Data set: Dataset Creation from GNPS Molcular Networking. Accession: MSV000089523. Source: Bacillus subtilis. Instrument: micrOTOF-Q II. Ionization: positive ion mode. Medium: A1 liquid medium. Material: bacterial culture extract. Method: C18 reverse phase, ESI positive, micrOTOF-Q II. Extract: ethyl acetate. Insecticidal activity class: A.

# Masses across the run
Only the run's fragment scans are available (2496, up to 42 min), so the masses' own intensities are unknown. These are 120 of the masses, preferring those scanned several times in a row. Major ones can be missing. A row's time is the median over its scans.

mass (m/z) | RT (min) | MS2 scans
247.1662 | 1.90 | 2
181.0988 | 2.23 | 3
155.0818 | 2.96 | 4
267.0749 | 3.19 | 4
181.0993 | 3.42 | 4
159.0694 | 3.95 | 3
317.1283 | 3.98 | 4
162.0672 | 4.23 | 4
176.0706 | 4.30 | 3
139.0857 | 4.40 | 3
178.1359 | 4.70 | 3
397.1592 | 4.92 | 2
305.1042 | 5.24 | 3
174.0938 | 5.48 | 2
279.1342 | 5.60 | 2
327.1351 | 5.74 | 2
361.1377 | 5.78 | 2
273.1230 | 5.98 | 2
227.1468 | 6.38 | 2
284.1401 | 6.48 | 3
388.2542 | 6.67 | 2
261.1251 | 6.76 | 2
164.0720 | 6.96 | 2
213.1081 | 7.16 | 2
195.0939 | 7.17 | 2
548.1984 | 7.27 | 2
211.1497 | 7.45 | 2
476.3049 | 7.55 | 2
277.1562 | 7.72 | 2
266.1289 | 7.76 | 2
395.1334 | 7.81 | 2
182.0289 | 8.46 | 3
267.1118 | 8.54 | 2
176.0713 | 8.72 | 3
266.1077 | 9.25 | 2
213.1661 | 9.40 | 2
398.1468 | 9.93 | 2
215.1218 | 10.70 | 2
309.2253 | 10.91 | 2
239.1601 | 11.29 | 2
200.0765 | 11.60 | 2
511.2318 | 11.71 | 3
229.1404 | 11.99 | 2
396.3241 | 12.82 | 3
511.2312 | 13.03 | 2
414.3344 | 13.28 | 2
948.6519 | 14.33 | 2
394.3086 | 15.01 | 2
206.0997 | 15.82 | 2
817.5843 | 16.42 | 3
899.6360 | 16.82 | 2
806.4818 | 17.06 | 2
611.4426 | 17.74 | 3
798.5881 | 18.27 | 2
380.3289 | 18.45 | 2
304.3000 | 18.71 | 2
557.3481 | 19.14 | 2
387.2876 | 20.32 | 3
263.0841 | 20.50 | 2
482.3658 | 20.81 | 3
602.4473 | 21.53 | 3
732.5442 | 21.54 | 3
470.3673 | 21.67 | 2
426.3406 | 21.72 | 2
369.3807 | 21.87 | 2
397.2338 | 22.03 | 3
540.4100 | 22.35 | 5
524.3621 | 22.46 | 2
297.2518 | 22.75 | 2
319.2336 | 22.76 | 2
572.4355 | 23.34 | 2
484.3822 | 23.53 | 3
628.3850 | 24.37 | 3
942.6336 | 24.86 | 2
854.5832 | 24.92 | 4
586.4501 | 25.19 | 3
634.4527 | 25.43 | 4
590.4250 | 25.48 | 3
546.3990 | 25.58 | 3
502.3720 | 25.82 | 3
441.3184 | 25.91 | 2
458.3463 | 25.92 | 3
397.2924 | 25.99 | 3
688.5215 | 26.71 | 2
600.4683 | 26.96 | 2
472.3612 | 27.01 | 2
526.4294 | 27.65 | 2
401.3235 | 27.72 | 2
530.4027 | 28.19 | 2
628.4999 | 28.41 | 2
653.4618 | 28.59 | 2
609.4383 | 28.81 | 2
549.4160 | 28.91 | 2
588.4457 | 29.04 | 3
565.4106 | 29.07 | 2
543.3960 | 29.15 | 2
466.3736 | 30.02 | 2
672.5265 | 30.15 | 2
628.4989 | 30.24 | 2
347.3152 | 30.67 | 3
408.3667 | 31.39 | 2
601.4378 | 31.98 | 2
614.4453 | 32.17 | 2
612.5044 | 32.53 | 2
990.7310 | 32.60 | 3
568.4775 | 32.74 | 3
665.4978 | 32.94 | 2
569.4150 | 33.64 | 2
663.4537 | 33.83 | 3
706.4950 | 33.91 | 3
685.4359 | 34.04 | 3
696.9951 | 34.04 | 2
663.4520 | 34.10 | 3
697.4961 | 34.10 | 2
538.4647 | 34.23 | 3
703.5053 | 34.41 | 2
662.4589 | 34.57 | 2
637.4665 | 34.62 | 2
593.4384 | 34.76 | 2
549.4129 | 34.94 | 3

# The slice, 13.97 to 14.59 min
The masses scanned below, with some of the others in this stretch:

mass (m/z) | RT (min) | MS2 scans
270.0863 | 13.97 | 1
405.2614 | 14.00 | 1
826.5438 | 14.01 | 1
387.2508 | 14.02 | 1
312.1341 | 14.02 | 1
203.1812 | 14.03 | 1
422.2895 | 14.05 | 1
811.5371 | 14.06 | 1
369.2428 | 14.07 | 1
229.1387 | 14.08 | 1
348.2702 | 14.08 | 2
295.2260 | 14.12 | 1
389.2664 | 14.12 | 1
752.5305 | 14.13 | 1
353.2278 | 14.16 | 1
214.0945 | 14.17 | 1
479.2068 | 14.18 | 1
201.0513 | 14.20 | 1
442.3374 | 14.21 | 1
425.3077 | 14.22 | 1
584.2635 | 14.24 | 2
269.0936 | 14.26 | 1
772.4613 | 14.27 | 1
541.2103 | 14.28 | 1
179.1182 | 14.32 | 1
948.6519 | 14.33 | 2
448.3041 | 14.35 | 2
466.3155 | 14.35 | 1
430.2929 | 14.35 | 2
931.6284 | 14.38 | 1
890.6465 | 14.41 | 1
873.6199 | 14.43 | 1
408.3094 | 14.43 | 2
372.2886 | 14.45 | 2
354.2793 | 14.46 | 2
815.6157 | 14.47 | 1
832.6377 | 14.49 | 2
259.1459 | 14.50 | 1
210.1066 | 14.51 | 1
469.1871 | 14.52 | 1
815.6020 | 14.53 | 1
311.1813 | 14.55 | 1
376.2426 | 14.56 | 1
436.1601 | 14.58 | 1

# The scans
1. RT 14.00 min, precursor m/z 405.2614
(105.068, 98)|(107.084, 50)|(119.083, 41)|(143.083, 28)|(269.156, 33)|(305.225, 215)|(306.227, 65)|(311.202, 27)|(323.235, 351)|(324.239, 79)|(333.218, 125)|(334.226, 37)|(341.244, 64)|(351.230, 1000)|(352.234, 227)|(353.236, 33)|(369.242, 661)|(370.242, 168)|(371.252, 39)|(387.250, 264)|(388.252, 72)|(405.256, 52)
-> Putatively 3a-7,12-diketo-cholanic-acid (C24H36O5, [M+H]+): CC(CCC(=O)O)C1CCC2C3C(=O)CC4CC(O)CCC4(C)C3CC(=O)C12C A positional isomer or stereoisomer could give the same spectrum.
Annotated peaks: 387.250 C24H35O4+ (loss of H2O); 369.242 C24H33O3+ (loss of 2 H2O); 351.230 C24H31O2+ (loss of 3 H2O); 341.244 C23H33O2+ (loss of CH2O2 + H2O); 333.218 C24H29O+; 323.235 C23H31O+; 305.225 C23H29+

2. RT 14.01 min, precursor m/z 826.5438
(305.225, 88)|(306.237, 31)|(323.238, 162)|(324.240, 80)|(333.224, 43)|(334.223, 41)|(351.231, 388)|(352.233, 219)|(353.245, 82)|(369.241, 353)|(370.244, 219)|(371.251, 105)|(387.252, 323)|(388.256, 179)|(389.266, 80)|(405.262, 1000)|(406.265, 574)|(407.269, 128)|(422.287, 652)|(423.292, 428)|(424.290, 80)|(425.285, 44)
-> Elutes with scan 1, and the two masses fit one molecule, C24H36O5, as [M+H]+ there and [2M+NH4]+ here. [2M+NH4]+ of C24H36O5; a weak lead is 3a-7,12-diketo-cholanic-acid, CC(CCC(=O)O)C1CCC2C3C(=O)CC4CC(O)CCC4(C)C3CC(=O)C12C or something close to it. This ion alone may not settle the call. (p = 0.64).
Annotated peaks: 405.262 C24H37O5+; 389.266 C24H37O4+; 387.252 C24H35O4+; 370.244 C16H36NO8+; 369.241 C24H33O3+; 353.245 C24H33O2+; 352.233 C16H34NO7+; 351.231 C24H31O2+; 334.223 C16H32NO6+; 333.224 C17H33O6+; 305.225 C23H29+

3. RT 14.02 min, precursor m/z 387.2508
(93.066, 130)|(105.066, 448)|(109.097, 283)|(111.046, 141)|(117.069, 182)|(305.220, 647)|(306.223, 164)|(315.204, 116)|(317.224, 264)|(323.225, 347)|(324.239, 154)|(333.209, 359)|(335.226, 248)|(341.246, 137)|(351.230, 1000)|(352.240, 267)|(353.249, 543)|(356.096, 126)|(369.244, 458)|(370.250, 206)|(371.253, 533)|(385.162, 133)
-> Comes out with scan 1, and the two masses fit one molecule, C24H36O5, as [M+H]+ there and [M+H-H2O]+ here. That would make the ion C24H35O4+.

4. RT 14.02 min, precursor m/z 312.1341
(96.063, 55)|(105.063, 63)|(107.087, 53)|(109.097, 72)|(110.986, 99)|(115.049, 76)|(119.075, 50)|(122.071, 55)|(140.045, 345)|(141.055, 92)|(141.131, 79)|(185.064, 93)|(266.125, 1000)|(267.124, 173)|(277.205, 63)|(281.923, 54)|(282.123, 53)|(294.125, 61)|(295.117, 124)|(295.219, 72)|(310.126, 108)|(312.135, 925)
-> Likely formula C17H17N3O3 ([M+H]+, ion C17H18N3O3+). (p = 0.83).
Annotated peaks: 312.135 precursor; 294.125 C17H16N3O2+ (loss of H2O); 282.123 C16H16N3O2+ (loss of CH2O); 266.125 C16H16N3O+ (loss of CH2O2); 141.055 C7H9O3+; 140.045 C5H6N3O2+; 122.071 C6H8N3+; 115.049 C4H7N2O2+

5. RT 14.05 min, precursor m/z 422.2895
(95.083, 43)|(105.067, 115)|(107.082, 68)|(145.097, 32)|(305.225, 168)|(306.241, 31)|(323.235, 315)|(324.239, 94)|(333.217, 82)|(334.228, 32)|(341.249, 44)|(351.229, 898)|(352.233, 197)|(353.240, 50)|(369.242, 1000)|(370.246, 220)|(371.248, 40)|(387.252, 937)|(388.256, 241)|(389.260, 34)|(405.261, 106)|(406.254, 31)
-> Comes out with scan 1, and the two masses fit one molecule, C24H36O5, as [M+H]+ there and [M+NH4]+ here. [M+NH4]+ of C24H36O5; a weak lead is 3a-7,12-diketo-cholanic-acid, CC(CCC(=O)O)C1CCC2C3C(=O)CC4CC(O)CCC4(C)C3CC(=O)C12C or something close to it. (p = 0.66).
Structure candidates for C24H36O5 [M+NH4]+, most likely first: 3a-7,12-diketo-cholanic-acid, CC(CCC(=O)O)C1CCC2C3C(=O)CC4CC(O)CCC4(C)C3CC(=O)C12C (0.44); something else (0.56)
Annotated peaks: 405.261 C24H37O5+ (loss of NH3); 387.252 C24H35O4+ (loss of H2O + NH3); 369.242 C24H33O3+ (loss of 2 H2O + NH3); 351.229 C24H31O2+; 341.249 C23H33O2+; 333.217 C24H29O+; 323.235 C23H31O+; 305.225 C23H29+

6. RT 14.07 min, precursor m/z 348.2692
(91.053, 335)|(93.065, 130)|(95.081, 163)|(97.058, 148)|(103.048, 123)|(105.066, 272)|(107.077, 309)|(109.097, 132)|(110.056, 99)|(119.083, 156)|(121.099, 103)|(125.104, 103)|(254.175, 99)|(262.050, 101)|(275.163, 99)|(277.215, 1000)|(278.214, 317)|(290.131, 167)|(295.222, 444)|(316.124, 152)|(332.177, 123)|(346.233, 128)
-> By mass alone: 103.048 C3H7N2O2+.

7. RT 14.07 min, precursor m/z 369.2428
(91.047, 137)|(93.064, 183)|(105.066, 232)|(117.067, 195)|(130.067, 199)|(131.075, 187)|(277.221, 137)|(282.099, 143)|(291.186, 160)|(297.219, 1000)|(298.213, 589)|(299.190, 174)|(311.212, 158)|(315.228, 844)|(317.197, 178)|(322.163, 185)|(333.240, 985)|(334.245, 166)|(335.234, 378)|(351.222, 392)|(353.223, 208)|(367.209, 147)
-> Ion formula C24H33O3+; adduct and structure open. Possibly formed in the source. Much of the strong signal is not assigned to this ion.

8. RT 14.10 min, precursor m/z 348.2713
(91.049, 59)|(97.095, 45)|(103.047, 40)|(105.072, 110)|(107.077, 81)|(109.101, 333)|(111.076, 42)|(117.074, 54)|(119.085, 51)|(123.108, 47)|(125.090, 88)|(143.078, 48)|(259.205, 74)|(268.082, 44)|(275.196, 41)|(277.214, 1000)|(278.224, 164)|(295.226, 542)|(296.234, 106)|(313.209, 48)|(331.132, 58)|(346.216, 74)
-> Likely formula C18H34O5 ([M+NH4]+, ion C18H38NO5+). (p = 0.92).
Annotated peaks: 295.226 C18H31O3+ (loss of 2 H2O + NH3); 277.214 C18H29O2+; 259.205 C18H27O+; 119.085 C9H11+; 109.101 C8H13+

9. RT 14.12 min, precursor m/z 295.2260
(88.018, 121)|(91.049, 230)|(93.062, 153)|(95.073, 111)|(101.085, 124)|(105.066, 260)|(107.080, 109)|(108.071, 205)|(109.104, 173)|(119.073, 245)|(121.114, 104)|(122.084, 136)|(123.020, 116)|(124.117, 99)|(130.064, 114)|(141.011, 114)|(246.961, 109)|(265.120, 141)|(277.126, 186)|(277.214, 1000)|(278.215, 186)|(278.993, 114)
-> Best ion formula, uncertain: C18H31O3+. A better scan would help confirm this. Much of the strong signal is not assigned to this ion.

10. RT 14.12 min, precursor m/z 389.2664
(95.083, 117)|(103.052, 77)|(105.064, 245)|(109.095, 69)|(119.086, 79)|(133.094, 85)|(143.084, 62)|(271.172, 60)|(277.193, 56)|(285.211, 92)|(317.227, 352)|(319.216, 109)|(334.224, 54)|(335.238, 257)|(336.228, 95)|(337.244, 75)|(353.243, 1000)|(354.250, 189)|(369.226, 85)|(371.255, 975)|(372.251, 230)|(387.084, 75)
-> Likely formula C24H36O4 ([M+H]+, ion C24H37O4+). (p = 0.73).
Annotated peaks: 371.255 C24H35O3+ (loss of H2O); 353.243 C24H33O2+ (loss of 2 H2O); 335.238 C24H31O+ (loss of 3 H2O); 317.227 C24H29+; 277.193 C21H25+; 143.084 C11H11+; 119.086 C9H11+

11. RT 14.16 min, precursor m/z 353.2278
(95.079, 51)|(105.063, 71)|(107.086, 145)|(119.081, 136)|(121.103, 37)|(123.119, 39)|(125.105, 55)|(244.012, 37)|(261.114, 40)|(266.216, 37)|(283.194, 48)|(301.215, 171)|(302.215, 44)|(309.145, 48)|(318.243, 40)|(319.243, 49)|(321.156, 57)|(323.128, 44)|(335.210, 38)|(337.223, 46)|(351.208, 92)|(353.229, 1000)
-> Appears at about the same time as scan 8, and together they fit one molecule, C18H34O5, as [M+NH4]+ there and [M+Na]+ here. That would make the ion C18H34NaO5+.

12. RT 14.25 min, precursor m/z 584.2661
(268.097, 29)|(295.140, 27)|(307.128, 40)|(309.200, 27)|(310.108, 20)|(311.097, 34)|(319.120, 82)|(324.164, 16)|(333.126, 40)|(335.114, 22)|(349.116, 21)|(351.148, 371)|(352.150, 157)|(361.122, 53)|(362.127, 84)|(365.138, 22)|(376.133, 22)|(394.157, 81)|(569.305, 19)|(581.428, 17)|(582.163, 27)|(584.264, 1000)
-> Ranked ion formulas (unconfirmed): C35H38NO7+, score 0.13.

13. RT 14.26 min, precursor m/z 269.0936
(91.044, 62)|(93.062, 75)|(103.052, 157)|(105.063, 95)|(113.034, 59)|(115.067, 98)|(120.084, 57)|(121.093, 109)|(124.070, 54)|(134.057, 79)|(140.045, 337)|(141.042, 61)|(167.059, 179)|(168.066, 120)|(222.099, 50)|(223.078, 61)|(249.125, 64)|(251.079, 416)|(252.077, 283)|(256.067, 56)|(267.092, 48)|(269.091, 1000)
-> Best ion formula, uncertain: C15H13N2O3+. A better scan would help confirm this.

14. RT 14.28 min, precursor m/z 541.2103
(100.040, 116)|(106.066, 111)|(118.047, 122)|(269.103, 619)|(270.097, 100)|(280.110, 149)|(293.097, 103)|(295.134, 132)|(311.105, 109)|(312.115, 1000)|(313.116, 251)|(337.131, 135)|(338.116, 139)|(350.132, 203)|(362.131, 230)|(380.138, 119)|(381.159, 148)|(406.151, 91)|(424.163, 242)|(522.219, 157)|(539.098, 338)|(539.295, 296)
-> By mass alone: 118.047 C4H8NO3+, 100.040 C4H6NO2+.

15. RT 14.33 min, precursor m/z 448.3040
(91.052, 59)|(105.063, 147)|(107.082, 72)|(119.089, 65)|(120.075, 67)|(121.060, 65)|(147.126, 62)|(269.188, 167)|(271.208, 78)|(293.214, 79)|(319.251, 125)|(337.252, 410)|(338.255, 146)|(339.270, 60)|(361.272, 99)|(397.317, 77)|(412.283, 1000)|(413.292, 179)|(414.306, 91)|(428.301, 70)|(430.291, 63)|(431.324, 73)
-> Ion formula C26H42NO5+; adduct and structure open. (p = 0.90).
Annotated peaks: 430.291 C26H40NO4+ (loss of H2O); 412.283 C26H38NO3+ (loss of 2 H2O); 361.272 C23H37O3+ (loss of C3H5NO2); 339.270 C24H35O+; 337.252 C24H33O+; 269.188 C19H25O+

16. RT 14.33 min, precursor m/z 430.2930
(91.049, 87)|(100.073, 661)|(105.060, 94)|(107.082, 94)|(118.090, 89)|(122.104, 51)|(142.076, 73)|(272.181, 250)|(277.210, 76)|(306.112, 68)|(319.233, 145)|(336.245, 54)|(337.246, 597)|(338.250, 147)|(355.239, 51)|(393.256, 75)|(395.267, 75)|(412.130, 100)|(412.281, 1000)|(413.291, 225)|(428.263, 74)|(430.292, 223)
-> Likely formula C24H41NO4 ([M+Na]+, ion C24H41NNaO4+). This ion alone may not settle the call. (p = 0.88).
Annotated peaks: 430.292 precursor; 412.281 C24H39NNaO3+ (loss of H2O); 337.246 C22H34NaO+ (loss of C2H7NO3); 277.210 C16H30NaO2+

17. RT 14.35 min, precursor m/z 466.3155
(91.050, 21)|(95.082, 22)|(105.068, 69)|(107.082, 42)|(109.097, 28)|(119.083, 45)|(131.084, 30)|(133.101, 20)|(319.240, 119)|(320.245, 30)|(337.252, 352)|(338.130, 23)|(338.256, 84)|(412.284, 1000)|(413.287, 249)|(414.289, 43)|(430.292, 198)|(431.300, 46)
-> Ion formula C26H44NO6+; adduct and structure open. (p = 1.00).
Annotated peaks: 430.292 C26H40NO4+ (loss of 2 H2O); 412.284 C26H38NO3+ (loss of 3 H2O); 337.252 C24H33O+; 319.240 C24H31+; 105.068 C8H9+

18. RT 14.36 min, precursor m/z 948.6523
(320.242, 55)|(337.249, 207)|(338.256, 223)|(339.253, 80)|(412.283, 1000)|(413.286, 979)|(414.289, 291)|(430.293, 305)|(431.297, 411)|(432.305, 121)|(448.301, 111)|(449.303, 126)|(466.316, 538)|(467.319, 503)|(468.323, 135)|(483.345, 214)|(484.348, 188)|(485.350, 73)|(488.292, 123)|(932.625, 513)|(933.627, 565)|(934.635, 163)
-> [2M+NH4]+ of C26H43NO6, probably glycocholic acid, CC(CCC(=O)NCC(=O)O)C1CCC2C3C(O)CC4CC(O)CCC4(C)C3CC(O)C12C. (p = 0.83). Likely class: Steroids and steroid derivatives. This ion alone may not settle the call.
Annotated peaks: 934.635 C51H88N3O12+ (loss of CH2); 932.625 C51H86N3O12+ (loss of CH4); 339.253 C20H35O4+; 320.242 C16H34NO5+

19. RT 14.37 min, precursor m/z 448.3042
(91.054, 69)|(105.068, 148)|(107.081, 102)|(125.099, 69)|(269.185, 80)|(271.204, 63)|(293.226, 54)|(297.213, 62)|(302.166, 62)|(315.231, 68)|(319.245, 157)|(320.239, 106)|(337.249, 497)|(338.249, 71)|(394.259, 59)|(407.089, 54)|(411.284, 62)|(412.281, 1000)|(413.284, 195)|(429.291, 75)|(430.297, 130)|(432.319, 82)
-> Appears at about the same time as scan 18, and together they fit one molecule, C26H43NO6, as [2M+NH4]+ there and [M+H-H2O]+ here. So this ion is probably C26H42NO5+.
Annotated peaks: 430.297 C26H40NO4+ (loss of H2O); 412.281 C26H38NO3+ (loss of 2 H2O); 394.259 C22H36NO5+ (loss of C4H6); 337.249 C24H33O+; 319.245 C17H35O5+; 315.231 C21H31O2+; 271.204 C19H27O+; 105.068 C8H9+; 91.054 C7H7+

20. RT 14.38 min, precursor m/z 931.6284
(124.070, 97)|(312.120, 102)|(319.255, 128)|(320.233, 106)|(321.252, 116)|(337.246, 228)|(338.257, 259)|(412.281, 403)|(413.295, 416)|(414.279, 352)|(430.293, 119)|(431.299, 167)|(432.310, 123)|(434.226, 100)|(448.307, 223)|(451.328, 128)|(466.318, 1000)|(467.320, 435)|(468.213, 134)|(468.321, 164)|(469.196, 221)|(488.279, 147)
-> Elutes with scan 18, and together they fit one molecule, C26H43NO6, as [2M+NH4]+ there and [2M+H]+ here. That would make the ion C52H87N2O12+.
Annotated peaks: 468.213 C30H30NO4+; 466.318 C26H44NO6+; 448.307 C26H42NO5+; 432.310 C26H42NO4+; 430.293 C26H40NO4+; 412.281 C26H38NO3+; 337.246 C19H33N2O3+; 321.252 C19H33N2O2+; 320.233 C23H30N+; 319.255 C16H35N2O4+; 312.120 C18H18NO4+

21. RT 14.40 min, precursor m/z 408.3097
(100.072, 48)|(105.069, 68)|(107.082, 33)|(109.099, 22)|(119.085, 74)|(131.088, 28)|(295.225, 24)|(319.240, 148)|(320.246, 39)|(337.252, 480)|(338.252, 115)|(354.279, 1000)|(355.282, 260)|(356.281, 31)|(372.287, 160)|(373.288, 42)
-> Comes out with scan 16, and the two masses fit one molecule, C24H41NO4, as [M+Na]+ there and [M+H]+ here. That would make the ion C24H42NO4+.
Annotated peaks: 372.287 C24H38NO2+ (loss of 2 H2O); 354.279 C24H36NO+ (loss of 3 H2O); 337.252 C24H33O+; 319.240 C24H31+; 119.085 C9H11+; 105.069 C8H9+

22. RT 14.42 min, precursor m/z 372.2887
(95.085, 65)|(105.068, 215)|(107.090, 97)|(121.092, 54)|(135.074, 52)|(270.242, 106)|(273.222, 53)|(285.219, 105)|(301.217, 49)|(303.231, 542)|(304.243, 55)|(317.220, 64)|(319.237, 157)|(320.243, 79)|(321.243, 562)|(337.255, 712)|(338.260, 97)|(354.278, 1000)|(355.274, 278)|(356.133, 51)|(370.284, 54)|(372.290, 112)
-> Ion formula C24H38NO2+; adduct and structure open. (p = 0.97).
Annotated peaks: 372.290 precursor; 354.278 C24H36NO+ (loss of H2O); 337.255 C24H33O+ (loss of H2O + NH3); 303.231 C20H31O2+ (loss of C4H7N); 301.217 C20H29O2+ (loss of C4H9N); 285.219 C20H29O+ (loss of C4H9NO); 273.222 C19H29O+ (loss of C5H9NO); 270.242 C16H32NO2+; 105.068 C8H9+; 95.085 C7H11+

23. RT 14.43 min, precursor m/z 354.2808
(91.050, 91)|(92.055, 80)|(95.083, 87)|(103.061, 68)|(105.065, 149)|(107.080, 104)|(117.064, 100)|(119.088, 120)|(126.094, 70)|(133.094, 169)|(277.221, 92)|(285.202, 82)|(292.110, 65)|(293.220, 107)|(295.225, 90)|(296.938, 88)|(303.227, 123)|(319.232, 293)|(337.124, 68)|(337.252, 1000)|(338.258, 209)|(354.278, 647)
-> Ion formula C24H36NO+; adduct and structure open. This ion alone may not settle the call.

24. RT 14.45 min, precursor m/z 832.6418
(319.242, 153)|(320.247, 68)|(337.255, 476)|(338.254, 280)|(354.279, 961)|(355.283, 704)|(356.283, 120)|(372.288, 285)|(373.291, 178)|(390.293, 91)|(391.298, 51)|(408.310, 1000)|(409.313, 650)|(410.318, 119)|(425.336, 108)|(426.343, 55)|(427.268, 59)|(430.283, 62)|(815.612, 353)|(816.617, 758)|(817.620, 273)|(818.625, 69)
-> Best ion formula, uncertain: C48H86N3O8+. This ion alone may not settle the call. (p = 0.88).
Annotated peaks: 815.612 C48H83N2O8+ (loss of NH3); 426.343 C27H44N3O+; 409.313 C21H45O7+; 408.310 C24H42NO4+; 355.283 C21H39O4+; 354.279 C24H36NO+; 319.242 C24H31+

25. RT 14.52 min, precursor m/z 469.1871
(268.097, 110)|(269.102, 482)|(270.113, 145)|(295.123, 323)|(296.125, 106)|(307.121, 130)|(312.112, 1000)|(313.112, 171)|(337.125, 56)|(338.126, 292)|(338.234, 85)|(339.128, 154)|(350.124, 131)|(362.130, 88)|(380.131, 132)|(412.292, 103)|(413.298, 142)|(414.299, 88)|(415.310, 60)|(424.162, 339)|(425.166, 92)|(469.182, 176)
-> Likely formula C27H24N4O4 ([M+H]+, ion C27H25N4O4+). (p = 0.84).
Annotated peaks: 424.162 C26H22N3O3+ (loss of CH3NO); 380.131 C25H18NO3+ (loss of C2H7N3O); 362.130 C24H16N3O+; 338.126 C22H16N3O+; 337.125 C18H17N4O3+; 312.112 C20H14N3O+; 295.123 C21H15N2+; 270.113 C16H16NO3+; 269.102 C14H13N4O2+; 268.097 C16H14NO3+

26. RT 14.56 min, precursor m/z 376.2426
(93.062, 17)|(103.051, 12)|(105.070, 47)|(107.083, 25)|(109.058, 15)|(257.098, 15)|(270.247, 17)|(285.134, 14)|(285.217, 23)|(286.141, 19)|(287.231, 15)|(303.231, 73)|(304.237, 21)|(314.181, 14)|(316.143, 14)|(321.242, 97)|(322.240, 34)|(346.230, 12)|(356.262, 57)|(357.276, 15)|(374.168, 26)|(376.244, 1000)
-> Losses from the precursor: CH2O to 346.230.

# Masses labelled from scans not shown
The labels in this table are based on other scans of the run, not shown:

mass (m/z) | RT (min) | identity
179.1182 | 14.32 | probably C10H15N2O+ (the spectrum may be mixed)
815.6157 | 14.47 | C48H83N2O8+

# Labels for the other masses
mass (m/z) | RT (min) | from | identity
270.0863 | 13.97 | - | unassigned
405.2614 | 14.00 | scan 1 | putatively 3a-7,12-diketo-cholanic-acid, C24H36O5 [M+H]+
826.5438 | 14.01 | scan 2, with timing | probably [2M+NH4]+ of the molecule that gives 405.2614 (putatively 3a-7,12-diketo-cholanic-acid)
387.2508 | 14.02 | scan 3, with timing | probably [M+H-H2O]+ of the molecule that gives 405.2614 (putatively 3a-7,12-diketo-cholanic-acid)
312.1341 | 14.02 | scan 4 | probably C17H17N3O3 [M+H]+
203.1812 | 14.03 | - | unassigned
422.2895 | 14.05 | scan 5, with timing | probably [M+NH4]+ of the molecule that gives 405.2614 (putatively 3a-7,12-diketo-cholanic-acid)
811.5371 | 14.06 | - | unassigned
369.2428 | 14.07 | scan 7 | probably C24H33O3+ (the spectrum may be mixed)
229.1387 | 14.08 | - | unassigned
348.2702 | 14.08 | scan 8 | probably C18H34O5 [M+NH4]+
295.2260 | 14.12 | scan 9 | tentatively C18H31O3+ (the spectrum may be mixed)
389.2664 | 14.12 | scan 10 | probably C24H36O4 [M+H]+
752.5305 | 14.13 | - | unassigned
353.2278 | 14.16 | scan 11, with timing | probably [M+Na]+ of the molecule that gives 348.2702 (C18H34O5)
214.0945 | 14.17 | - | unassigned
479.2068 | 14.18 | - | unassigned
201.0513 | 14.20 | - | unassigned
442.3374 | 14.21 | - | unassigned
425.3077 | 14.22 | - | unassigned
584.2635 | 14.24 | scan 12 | unassigned
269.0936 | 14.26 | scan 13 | tentatively C15H13N2O3+
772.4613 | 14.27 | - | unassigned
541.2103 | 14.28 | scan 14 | unassigned
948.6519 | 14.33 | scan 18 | likely glycocholic acid, C26H43NO6 [2M+NH4]+
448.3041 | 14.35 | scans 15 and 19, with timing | probably [M+H-H2O]+ of the molecule that gives 948.6519 (likely glycocholic acid)
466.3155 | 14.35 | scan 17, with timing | probably [M+H]+ of the molecule that gives 948.6519 (likely glycocholic acid)
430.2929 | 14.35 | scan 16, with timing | probably C24H41NO4 [M+Na]+, though it may just be [M+H-2H2O]+ of the molecule that gives 948.6519 (likely glycocholic acid)
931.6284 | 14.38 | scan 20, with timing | probably [2M+H]+ of the molecule that gives 948.6519 (likely glycocholic acid)
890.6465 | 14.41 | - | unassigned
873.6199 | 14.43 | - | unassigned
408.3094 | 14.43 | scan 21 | C24H42NO4+
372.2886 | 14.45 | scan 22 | C24H38NO2+
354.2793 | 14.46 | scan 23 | probably C24H36NO+
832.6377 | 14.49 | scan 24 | tentatively C48H86N3O8+
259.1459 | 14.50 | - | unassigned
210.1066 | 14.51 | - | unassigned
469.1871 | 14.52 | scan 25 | probably C27H24N4O4 [M+H]+
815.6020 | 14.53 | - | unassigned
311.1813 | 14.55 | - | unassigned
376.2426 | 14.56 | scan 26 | unassigned
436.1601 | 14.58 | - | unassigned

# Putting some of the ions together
- At 14.00 min, 4 masses probably come from one molecule, putatively 3a-7,12-diketo-cholanic-acid (C24H36O5): 405.2614 [M+H]+, 422.2895 [M+NH4]+, 387.2508 [M+H-H2O]+ and 826.5438 [2M+NH4]+.
- At 14.08 min, 2 masses probably come from one molecule, C18H34O5: 348.2702 [M+NH4]+ and 353.2278 [M+Na]+.
- At 14.33 min, 4 masses probably come from one molecule, likely glycocholic acid (C26H43NO6): 948.6519 [2M+NH4]+, 466.3155 [M+H]+, 448.3041 [M+H-H2O]+ and 931.6284 [2M+H]+.